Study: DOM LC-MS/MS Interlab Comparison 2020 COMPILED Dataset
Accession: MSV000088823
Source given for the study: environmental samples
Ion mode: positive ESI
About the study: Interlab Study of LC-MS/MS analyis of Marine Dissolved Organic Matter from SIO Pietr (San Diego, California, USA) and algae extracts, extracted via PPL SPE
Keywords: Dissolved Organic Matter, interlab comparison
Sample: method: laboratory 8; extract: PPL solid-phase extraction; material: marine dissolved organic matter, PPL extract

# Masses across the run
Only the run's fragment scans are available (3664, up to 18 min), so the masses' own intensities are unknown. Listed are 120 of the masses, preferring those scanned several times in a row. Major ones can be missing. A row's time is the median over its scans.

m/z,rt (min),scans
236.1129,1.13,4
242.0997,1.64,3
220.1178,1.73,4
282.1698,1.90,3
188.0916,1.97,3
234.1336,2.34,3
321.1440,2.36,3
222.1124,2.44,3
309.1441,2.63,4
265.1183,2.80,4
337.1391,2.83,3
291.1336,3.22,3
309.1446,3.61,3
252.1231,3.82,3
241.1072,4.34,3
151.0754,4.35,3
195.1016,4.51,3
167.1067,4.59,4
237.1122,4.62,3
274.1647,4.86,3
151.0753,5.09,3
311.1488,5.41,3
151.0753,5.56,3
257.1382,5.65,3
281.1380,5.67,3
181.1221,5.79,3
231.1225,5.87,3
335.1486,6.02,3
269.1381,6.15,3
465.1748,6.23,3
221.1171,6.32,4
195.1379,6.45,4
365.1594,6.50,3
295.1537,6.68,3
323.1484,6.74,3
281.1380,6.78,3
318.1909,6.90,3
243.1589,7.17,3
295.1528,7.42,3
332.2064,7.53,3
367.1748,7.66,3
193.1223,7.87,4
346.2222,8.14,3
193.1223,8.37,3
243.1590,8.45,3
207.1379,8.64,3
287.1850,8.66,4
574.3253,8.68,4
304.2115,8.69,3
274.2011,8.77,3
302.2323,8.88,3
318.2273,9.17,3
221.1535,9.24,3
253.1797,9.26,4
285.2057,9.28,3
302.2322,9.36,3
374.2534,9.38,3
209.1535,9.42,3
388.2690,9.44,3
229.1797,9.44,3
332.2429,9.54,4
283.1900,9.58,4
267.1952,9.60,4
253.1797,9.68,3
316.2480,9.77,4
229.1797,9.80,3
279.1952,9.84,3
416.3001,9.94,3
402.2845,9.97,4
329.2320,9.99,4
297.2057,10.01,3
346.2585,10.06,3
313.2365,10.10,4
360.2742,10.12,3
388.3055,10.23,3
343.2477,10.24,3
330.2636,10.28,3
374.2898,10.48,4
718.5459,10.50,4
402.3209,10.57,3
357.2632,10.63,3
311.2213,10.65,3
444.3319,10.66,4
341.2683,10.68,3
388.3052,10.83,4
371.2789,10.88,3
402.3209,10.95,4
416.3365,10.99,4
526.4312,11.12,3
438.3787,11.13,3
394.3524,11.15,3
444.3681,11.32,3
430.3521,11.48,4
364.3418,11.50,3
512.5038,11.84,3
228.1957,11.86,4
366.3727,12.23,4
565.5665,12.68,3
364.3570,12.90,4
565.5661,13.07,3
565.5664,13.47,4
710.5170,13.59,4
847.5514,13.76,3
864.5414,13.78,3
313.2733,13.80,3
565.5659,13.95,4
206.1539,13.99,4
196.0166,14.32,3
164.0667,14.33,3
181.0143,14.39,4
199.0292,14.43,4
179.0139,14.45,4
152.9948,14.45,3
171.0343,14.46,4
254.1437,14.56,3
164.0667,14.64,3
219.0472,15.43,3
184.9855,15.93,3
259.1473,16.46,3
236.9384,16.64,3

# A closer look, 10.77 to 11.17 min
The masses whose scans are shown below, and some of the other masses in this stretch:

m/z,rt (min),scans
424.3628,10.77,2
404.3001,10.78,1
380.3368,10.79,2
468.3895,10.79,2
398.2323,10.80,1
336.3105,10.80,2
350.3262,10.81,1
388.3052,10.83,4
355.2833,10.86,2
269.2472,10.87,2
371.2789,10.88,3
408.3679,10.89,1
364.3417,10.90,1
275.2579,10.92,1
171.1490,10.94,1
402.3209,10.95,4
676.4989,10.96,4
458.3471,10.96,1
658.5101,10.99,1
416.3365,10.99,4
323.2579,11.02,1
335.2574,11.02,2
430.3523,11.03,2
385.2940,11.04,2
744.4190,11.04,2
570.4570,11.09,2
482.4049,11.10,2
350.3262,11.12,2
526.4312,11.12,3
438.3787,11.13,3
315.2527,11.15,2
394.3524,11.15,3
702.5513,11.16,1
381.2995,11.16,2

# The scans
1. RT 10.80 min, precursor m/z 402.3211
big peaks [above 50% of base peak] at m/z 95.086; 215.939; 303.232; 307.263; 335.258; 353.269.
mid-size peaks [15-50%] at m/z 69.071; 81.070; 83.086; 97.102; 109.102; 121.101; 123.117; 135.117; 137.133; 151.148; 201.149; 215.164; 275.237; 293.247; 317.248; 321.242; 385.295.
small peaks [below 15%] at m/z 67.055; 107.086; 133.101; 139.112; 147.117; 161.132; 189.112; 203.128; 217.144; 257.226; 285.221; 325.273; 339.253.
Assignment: C22H44NO5+; most likely C22H40O5 as [M+NH4]+. No structure assigned. Confidence 0.98.
Fragment ions: 385.295 C22H41O5+ | 353.269 C21H37O4+ | 339.253 C20H35O4+ | 321.242 C20H33O3+ | 317.248 C21H33O2+ | 303.232 C20H31O2+ | 293.247 C19H33O2+ | 285.221 C20H29O+ | 257.226 C19H29+ | 217.144 C11H21O4+ | 215.164 C12H23O3+ | 203.128 C10H19O4+ | 201.149 C11H21O3+ | 189.112 C9H17O4+ | 161.132 C12H17+ | 151.148 C11H19+ | 147.117 C11H15+ | 139.112 C9H15O+ | 137.133 C10H17+ | 135.117 C10H15+ | 133.101 C10H13+ | 123.117 C9H15+ | 121.101 C9H13+ | 109.102 C8H13+ | 107.086 C8H11+ | 97.102 C7H13+ | 95.086 C7H11+ | 83.086 C6H11+ | 81.070 C6H9+ | 69.071 C5H9+ | 67.055 C5H7+

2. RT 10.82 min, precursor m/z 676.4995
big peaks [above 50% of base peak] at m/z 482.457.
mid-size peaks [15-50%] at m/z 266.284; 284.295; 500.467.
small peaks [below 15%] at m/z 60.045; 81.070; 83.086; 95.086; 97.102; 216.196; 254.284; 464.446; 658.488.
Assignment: C36H70NO10+; most likely C36H69NO10 as [M+H]+. No structure assigned. Confidence 0.96.
Chance of each structure for C36H69NO10 [M+H]+: CCCCCCCCCCCCCCCC(O)C(COC1OC(C(=O)O)C(O)C(O)C1O)NC(=O)C(O)CCCCCCCCCC (in silico) (0.19) | none of these (0.81)
Fragment ions: 500.467 C30H62NO4+ | 482.457 C30H60NO3+ | 464.446 C30H58NO2+ | 284.295 C18H38NO+ | 266.284 C18H36N+ | 254.284 C17H36N+ | 216.196 C12H26NO2+ | 95.086 C7H11+ | 81.070 C6H9+ | 60.045 C2H6NO+

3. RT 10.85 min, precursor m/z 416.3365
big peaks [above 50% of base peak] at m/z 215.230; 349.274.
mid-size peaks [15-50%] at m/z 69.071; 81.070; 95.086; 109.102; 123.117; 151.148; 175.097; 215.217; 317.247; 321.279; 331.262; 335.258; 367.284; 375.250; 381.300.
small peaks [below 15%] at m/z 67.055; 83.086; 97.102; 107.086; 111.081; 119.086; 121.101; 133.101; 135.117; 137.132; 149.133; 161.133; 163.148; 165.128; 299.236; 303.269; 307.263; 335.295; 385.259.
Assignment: C23H46NO5+; most likely C23H42O5 as [M+NH4]+. No structure assigned. Confidence 0.77.
Fragment ions: 381.300 C23H41O4+ | 367.284 C22H39O4+ | 349.274 C22H37O3+ | 335.295 C22H39O2+ | 335.258 C21H35O3+ | 321.279 C21H37O2+ | 307.263 C20H35O2+ | 303.269 C21H35O+ | 175.097 C8H15O4+ | 165.128 C11H17O+ | 163.148 C12H19+ | 161.133 C12H17+ | 151.148 C11H19+ | 149.133 C11H17+ | 137.132 C10H17+ | 135.117 C10H15+ | 133.101 C10H13+ | 123.117 C9H15+ | 121.101 C9H13+ | 119.086 C9H11+ | 111.081 C7H11O+ | 109.102 C8H13+ | 107.086 C8H11+ | 97.102 C7H13+ | 95.086 C7H11+ | 83.086 C6H11+ | 81.070 C6H9+ | 69.071 C5H9+ | 67.055 C5H7+

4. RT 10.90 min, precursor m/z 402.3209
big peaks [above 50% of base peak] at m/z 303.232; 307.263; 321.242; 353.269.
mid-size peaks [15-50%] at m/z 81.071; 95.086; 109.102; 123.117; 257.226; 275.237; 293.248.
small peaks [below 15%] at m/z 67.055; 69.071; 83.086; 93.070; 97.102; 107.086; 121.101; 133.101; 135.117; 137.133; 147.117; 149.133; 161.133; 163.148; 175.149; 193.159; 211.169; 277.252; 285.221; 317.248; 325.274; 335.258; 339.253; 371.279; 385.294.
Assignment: The ion is C22H44NO5+. Confidence 1.00.
Fragment ions: 371.279 C21H39O5+ | 353.269 C21H37O4+ | 339.253 C20H35O4+ | 335.258 C21H35O3+ | 325.274 C20H37O3+ | 321.242 C20H33O3+ | 317.248 C21H33O2+ | 307.263 C20H35O2+ | 303.232 C20H31O2+ | 293.248 C19H33O2+ | 285.221 C20H29O+ | 277.252 C19H33O+ | 275.237 C19H31O+ | 257.226 C19H29+ | 211.169 C13H23O2+ | 193.159 C13H21O+ | 175.149 C13H19+ | 163.148 C12H19+ | 161.133 C12H17+ | 149.133 C11H17+ | 147.117 C11H15+ | 137.133 C10H17+ | 135.117 C10H15+ | 133.101 C10H13+ | 123.117 C9H15+ | 121.101 C9H13+ | 109.102 C8H13+ | 107.086 C8H11+ | 97.102 C7H13+ | 95.086 C7H11+ | 93.070 C7H9+ | 83.086 C6H11+ | 81.071 C6H9+ | 69.071 C5H9+ | 67.055 C5H7+

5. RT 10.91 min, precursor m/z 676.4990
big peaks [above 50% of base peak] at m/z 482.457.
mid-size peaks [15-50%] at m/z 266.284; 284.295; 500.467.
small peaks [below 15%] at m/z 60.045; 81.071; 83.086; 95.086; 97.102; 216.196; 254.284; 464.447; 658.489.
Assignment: C36H70NO10+; most likely C36H69NO10 as [M+H]+. No structure assigned. Confidence 0.96.
Chance of each structure for C36H69NO10 [M+H]+: CCCCCCCCCCCCCCCC(O)C(COC1OC(C(=O)O)C(O)C(O)C1O)NC(=O)C(O)CCCCCCCCCC (in silico) (0.19) | none of these (0.81)
Fragment ions: 500.467 C30H62NO4+ | 482.457 C30H60NO3+ | 464.447 C30H58NO2+ | 284.295 C18H38NO+ | 266.284 C18H36N+ | 216.196 C12H26NO2+ | 95.086 C7H11+ | 81.071 C6H9+ | 60.045 C2H6NO+

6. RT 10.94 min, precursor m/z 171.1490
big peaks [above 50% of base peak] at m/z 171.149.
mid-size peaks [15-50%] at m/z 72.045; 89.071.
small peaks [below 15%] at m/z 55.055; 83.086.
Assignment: C9H19N2O+; most likely C9H18N2O as [M+H]+. No structure assigned. Confidence 0.90.
Chance of each structure for C9H18N2O [M+H]+: 3-Cyclohexyl-1,1-dimethylurea, CN(C)C(=O)NC1CCCCC1 (0.28) | none of these (0.72)
Fragment ions: 171.149 precursor | 89.071 C3H9N2O+ | 83.086 C6H11+ | 72.045 C3H6NO+

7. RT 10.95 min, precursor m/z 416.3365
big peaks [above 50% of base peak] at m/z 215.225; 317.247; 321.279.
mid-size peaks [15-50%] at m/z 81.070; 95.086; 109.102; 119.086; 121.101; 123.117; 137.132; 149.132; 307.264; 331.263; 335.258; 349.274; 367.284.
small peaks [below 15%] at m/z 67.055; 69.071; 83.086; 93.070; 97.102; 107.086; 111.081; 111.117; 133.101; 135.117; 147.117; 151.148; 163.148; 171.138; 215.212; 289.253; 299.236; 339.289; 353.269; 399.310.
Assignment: Ion formula probably C23H46NO5+. Confidence 0.79.
Fragment ions: 399.310 C23H43O5+ | 367.284 C22H39O4+ | 353.269 C21H37O4+ | 349.274 C22H37O3+ | 339.289 C21H39O3+ | 321.279 C21H37O2+ | 317.247 C21H33O2+ | 307.264 C20H35O2+ | 289.253 C20H33O+ | 171.138 C10H19O2+ | 163.148 C12H19+ | 151.148 C11H19+ | 149.132 C11H17+ | 147.117 C11H15+ | 137.132 C10H17+ | 135.117 C10H15+ | 133.101 C10H13+ | 123.117 C9H15+ | 121.101 C9H13+ | 119.086 C9H11+ | 111.117 C8H15+ | 111.081 C7H11O+ | 109.102 C8H13+ | 107.086 C8H11+ | 97.102 C7H13+ | 95.086 C7H11+ | 93.070 C7H9+ | 83.086 C6H11+ | 81.070 C6H9+ | 69.071 C5H9+ | 67.055 C5H7+

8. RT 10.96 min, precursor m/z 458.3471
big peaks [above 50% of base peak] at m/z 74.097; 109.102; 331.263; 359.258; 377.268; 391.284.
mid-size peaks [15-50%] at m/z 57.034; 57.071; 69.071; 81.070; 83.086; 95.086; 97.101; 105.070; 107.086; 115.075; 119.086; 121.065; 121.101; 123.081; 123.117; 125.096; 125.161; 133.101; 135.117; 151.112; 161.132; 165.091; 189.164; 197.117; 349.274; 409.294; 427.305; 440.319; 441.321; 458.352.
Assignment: The ion is C25H48NO6+. A better scan would help confirm this. Confidence 0.96.
Fragment ions: 458.352 precursor | 409.294 C24H41O5+ | 349.274 C22H37O3+ | 331.263 C22H35O2+ | 197.117 C11H17O3+ | 189.164 C14H21+ | 165.091 C10H13O2+ | 161.132 C12H17+ | 151.112 C10H15O+ | 135.117 C10H15+ | 133.101 C10H13+ | 125.096 C8H13O+ | 123.117 C9H15+ | 123.081 C8H11O+ | 121.101 C9H13+ | 121.065 C8H9O+ | 119.086 C9H11+ | 115.075 C6H11O2+ | 109.102 C8H13+ | 107.086 C8H11+ | 105.070 C8H9+ | 97.101 C7H13+ | 95.086 C7H11+ | 83.086 C6H11+ | 81.070 C6H9+ | 69.071 C5H9+ | 57.071 C4H9+ | 57.034 C3H5O+

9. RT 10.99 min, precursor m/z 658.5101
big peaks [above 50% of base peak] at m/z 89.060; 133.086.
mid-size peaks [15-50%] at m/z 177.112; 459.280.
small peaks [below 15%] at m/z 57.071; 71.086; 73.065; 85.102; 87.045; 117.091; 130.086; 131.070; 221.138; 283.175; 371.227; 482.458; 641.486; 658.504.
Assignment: The ion is C33H72NO11+. Confidence 0.97.
Fragment ions: 658.504 precursor | 459.280 C20H43O11+ | 177.112 C8H17O4+ | 133.086 C6H13O3+ | 117.091 C6H13O2+ | 89.060 C4H9O2+ | 87.045 C4H7O2+ | 85.102 C6H13+ | 71.086 C5H11+ | 57.071 C4H9+

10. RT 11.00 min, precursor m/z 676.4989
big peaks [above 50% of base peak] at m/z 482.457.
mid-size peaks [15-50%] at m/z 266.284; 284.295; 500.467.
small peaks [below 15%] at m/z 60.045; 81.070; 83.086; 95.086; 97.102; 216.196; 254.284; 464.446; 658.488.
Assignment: C36H70NO10+; most likely C36H69NO10 as [M+H]+. No structure assigned. Confidence 0.96.
Chance of each structure for C36H69NO10 [M+H]+: CCCCCCCCCCCCCCCC(O)C(COC1OC(C(=O)O)C(O)C(O)C1O)NC(=O)C(O)CCCCCCCCCC (in silico) (0.19) | none of these (0.81)
Fragment ions: 500.467 C30H62NO4+ | 482.457 C30H60NO3+ | 464.446 C30H58NO2+ | 284.295 C18H38NO+ | 266.284 C18H36N+ | 216.196 C12H26NO2+ | 95.086 C7H11+ | 81.070 C6H9+ | 60.045 C2H6NO+

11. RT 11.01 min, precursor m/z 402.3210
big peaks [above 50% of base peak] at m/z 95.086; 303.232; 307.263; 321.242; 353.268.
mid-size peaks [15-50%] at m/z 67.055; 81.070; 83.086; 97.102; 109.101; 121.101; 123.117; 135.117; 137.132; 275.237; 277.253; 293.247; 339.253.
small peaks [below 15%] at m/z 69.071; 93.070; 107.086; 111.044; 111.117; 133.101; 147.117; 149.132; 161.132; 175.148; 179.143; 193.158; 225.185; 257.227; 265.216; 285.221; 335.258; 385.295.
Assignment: The ion is C22H44NO5+. Confidence 1.00.
Fragment ions: 385.295 C22H41O5+ | 353.268 C21H37O4+ | 339.253 C20H35O4+ | 335.258 C21H35O3+ | 321.242 C20H33O3+ | 307.263 C20H35O2+ | 303.232 C20H31O2+ | 293.247 C19H33O2+ | 277.253 C19H33O+ | 275.237 C19H31O+ | 257.227 C19H29+ | 225.185 C14H25O2+ | 193.158 C13H21O+ | 179.143 C12H19O+ | 175.148 C13H19+ | 161.132 C12H17+ | 149.132 C11H17+ | 147.117 C11H15+ | 137.132 C10H17+ | 135.117 C10H15+ | 133.101 C10H13+ | 123.117 C9H15+ | 121.101 C9H13+ | 111.117 C8H15+ | 111.044 C6H7O2+ | 109.101 C8H13+ | 107.086 C8H11+ | 97.102 C7H13+ | 95.086 C7H11+ | 93.070 C7H9+ | 83.086 C6H11+ | 81.070 C6H9+ | 69.071 C5H9+ | 67.055 C5H7+

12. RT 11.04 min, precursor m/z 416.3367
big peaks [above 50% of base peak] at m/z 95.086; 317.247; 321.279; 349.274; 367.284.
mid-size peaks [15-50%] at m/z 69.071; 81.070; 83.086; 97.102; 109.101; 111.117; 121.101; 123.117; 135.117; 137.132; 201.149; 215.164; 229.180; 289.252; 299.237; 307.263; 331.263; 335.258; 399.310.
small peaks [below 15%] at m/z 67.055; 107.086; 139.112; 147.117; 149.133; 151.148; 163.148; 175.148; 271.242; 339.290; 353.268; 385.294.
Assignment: The ion is C23H46NO5+. Confidence 1.00.
Fragment ions: 367.284 C22H39O4+ | 353.268 C21H37O4+ | 349.274 C22H37O3+ | 339.290 C21H39O3+ | 335.258 C21H35O3+ | 331.263 C22H35O2+ | 321.279 C21H37O2+ | 317.247 C21H33O2+ | 299.237 C21H31O+ | 289.252 C20H33O+ | 271.242 C20H31+ | 229.180 C13H25O3+ | 215.164 C12H23O3+ | 201.149 C11H21O3+ | 175.148 C13H19+ | 163.148 C12H19+ | 151.148 C11H19+ | 149.133 C11H17+ | 147.117 C11H15+ | 139.112 C9H15O+ | 137.132 C10H17+ | 135.117 C10H15+ | 123.117 C9H15+ | 121.101 C9H13+ | 111.117 C8H15+ | 109.101 C8H13+ | 107.086 C8H11+ | 97.102 C7H13+ | 95.086 C7H11+ | 83.086 C6H11+ | 81.070 C6H9+ | 69.071 C5H9+ | 67.055 C5H7+

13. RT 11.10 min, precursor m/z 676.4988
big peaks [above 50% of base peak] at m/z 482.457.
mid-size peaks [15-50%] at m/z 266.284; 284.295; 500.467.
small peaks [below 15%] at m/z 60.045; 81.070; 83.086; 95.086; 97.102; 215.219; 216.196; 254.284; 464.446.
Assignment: C36H70NO10+; most likely C36H69NO10 as [M+H]+. No structure assigned. Confidence 0.96.
Chance of each structure for C36H69NO10 [M+H]+: CCCCCCCCCCCCCCCC(O)C(COC1OC(C(=O)O)C(O)C(O)C1O)NC(=O)C(O)CCCCCCCCCC (in silico) (0.19) | none of these (0.81)
Fragment ions: 500.467 C30H62NO4+ | 482.457 C30H60NO3+ | 464.446 C30H58NO2+ | 284.295 C18H38NO+ | 266.284 C18H36N+ | 216.196 C12H26NO2+ | 95.086 C7H11+ | 81.070 C6H9+ | 60.045 C2H6NO+

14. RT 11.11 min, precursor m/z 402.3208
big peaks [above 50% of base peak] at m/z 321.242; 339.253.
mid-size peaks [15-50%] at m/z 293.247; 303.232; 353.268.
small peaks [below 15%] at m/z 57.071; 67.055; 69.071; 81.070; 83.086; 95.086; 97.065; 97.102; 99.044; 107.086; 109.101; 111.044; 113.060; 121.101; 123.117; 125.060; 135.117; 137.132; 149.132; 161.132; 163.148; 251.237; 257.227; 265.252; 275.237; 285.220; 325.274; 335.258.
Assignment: C22H44NO5+; most likely C22H40O5 as [M+NH4]+. No structure assigned. Confidence 0.98.
Fragment ions: 353.268 C21H37O4+ | 339.253 C20H35O4+ | 335.258 C21H35O3+ | 321.242 C20H33O3+ | 303.232 C20H31O2+ | 293.247 C19H33O2+ | 275.237 C19H31O+ | 257.227 C19H29+ | 251.237 C17H31O+ | 135.117 C10H15+ | 125.060 C7H9O2+ | 123.117 C9H15+ | 121.101 C9H13+ | 111.044 C6H7O2+ | 109.101 C8H13+ | 99.044 C5H7O2+ | 97.102 C7H13+ | 95.086 C7H11+ | 83.086 C6H11+ | 81.070 C6H9+ | 69.071 C5H9+

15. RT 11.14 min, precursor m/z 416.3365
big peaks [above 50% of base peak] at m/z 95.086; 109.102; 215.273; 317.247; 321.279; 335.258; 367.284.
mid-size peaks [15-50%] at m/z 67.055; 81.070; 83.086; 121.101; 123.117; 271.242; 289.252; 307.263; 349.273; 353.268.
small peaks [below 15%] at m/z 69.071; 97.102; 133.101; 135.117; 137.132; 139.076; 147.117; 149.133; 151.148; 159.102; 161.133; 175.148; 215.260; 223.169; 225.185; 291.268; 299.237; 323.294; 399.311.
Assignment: C23H46NO5+; most likely C23H42O5 as [M+NH4]+. No structure assigned. Confidence 0.98.
Fragment ions: 399.311 C23H43O5+ | 367.284 C22H39O4+ | 335.258 C21H35O3+ | 323.294 C21H39O2+ | 321.279 C21H37O2+ | 317.247 C21H33O2+ | 307.263 C20H35O2+ | 299.237 C21H31O+ | 291.268 C20H35O+ | 289.252 C20H33O+ | 271.242 C20H31+ | 225.185 C14H25O2+ | 223.169 C14H23O2+ | 175.148 C13H19+ | 161.133 C12H17+ | 159.102 C8H15O3+ | 151.148 C11H19+ | 149.133 C11H17+ | 147.117 C11H15+ | 139.076 C8H11O2+ | 137.132 C10H17+ | 135.117 C10H15+ | 133.101 C10H13+ | 123.117 C9H15+ | 121.101 C9H13+ | 109.102 C8H13+ | 97.102 C7H13+ | 95.086 C7H11+ | 83.086 C6H11+ | 81.070 C6H9+ | 69.071 C5H9+ | 67.055 C5H7+

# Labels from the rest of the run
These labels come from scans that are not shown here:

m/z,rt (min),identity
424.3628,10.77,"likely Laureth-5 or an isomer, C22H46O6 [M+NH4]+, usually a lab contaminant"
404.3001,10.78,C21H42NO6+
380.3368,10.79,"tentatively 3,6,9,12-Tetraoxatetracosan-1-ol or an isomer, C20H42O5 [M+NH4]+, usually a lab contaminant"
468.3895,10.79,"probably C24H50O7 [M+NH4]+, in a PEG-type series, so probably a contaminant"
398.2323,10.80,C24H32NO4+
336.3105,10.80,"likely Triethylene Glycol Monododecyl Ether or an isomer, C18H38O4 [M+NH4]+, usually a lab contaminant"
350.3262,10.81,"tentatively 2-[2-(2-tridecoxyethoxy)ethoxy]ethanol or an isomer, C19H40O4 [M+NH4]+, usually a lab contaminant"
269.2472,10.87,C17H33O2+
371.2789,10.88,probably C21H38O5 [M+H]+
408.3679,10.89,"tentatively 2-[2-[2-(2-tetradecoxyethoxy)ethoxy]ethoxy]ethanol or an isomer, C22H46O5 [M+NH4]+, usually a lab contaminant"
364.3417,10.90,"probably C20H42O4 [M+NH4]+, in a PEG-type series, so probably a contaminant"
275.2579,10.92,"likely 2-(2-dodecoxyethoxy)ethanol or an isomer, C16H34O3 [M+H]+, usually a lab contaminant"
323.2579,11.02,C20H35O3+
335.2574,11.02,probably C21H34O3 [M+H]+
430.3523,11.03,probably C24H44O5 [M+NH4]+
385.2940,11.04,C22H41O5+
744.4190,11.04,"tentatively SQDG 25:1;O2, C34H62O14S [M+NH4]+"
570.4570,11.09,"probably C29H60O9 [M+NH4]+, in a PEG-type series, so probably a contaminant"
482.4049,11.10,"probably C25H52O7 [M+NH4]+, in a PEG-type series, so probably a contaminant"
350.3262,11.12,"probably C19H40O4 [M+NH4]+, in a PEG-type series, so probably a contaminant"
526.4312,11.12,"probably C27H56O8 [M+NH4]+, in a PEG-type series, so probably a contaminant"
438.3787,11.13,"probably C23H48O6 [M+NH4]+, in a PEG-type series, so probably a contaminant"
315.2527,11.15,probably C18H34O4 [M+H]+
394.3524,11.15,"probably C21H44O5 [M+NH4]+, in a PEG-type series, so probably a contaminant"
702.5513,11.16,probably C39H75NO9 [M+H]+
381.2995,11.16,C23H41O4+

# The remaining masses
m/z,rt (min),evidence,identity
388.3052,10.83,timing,probably [M+NH4]+ of the molecule that gives 371.2789 (C21H38O5)
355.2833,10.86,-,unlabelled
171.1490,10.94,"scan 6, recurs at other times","probably C9H18N2O [M+H]+ (perhaps background, or a peak's tail)"
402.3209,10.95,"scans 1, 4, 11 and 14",probably C22H40O5 [M+NH4]+
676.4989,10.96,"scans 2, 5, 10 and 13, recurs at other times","probably C36H69NO10 [M+H]+ (perhaps background, or a peak's tail)"
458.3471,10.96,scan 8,"probably C25H48NO6+, in a PEG-type series, so probably a contaminant"
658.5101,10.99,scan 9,C33H72NO11+
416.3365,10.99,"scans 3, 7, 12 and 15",probably C23H42O5 [M+NH4]+

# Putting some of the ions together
- At 10.88 min, 2 masses probably come from one molecule, C21H38O5: 371.2789 [M+H]+ and 388.3052 [M+NH4]+.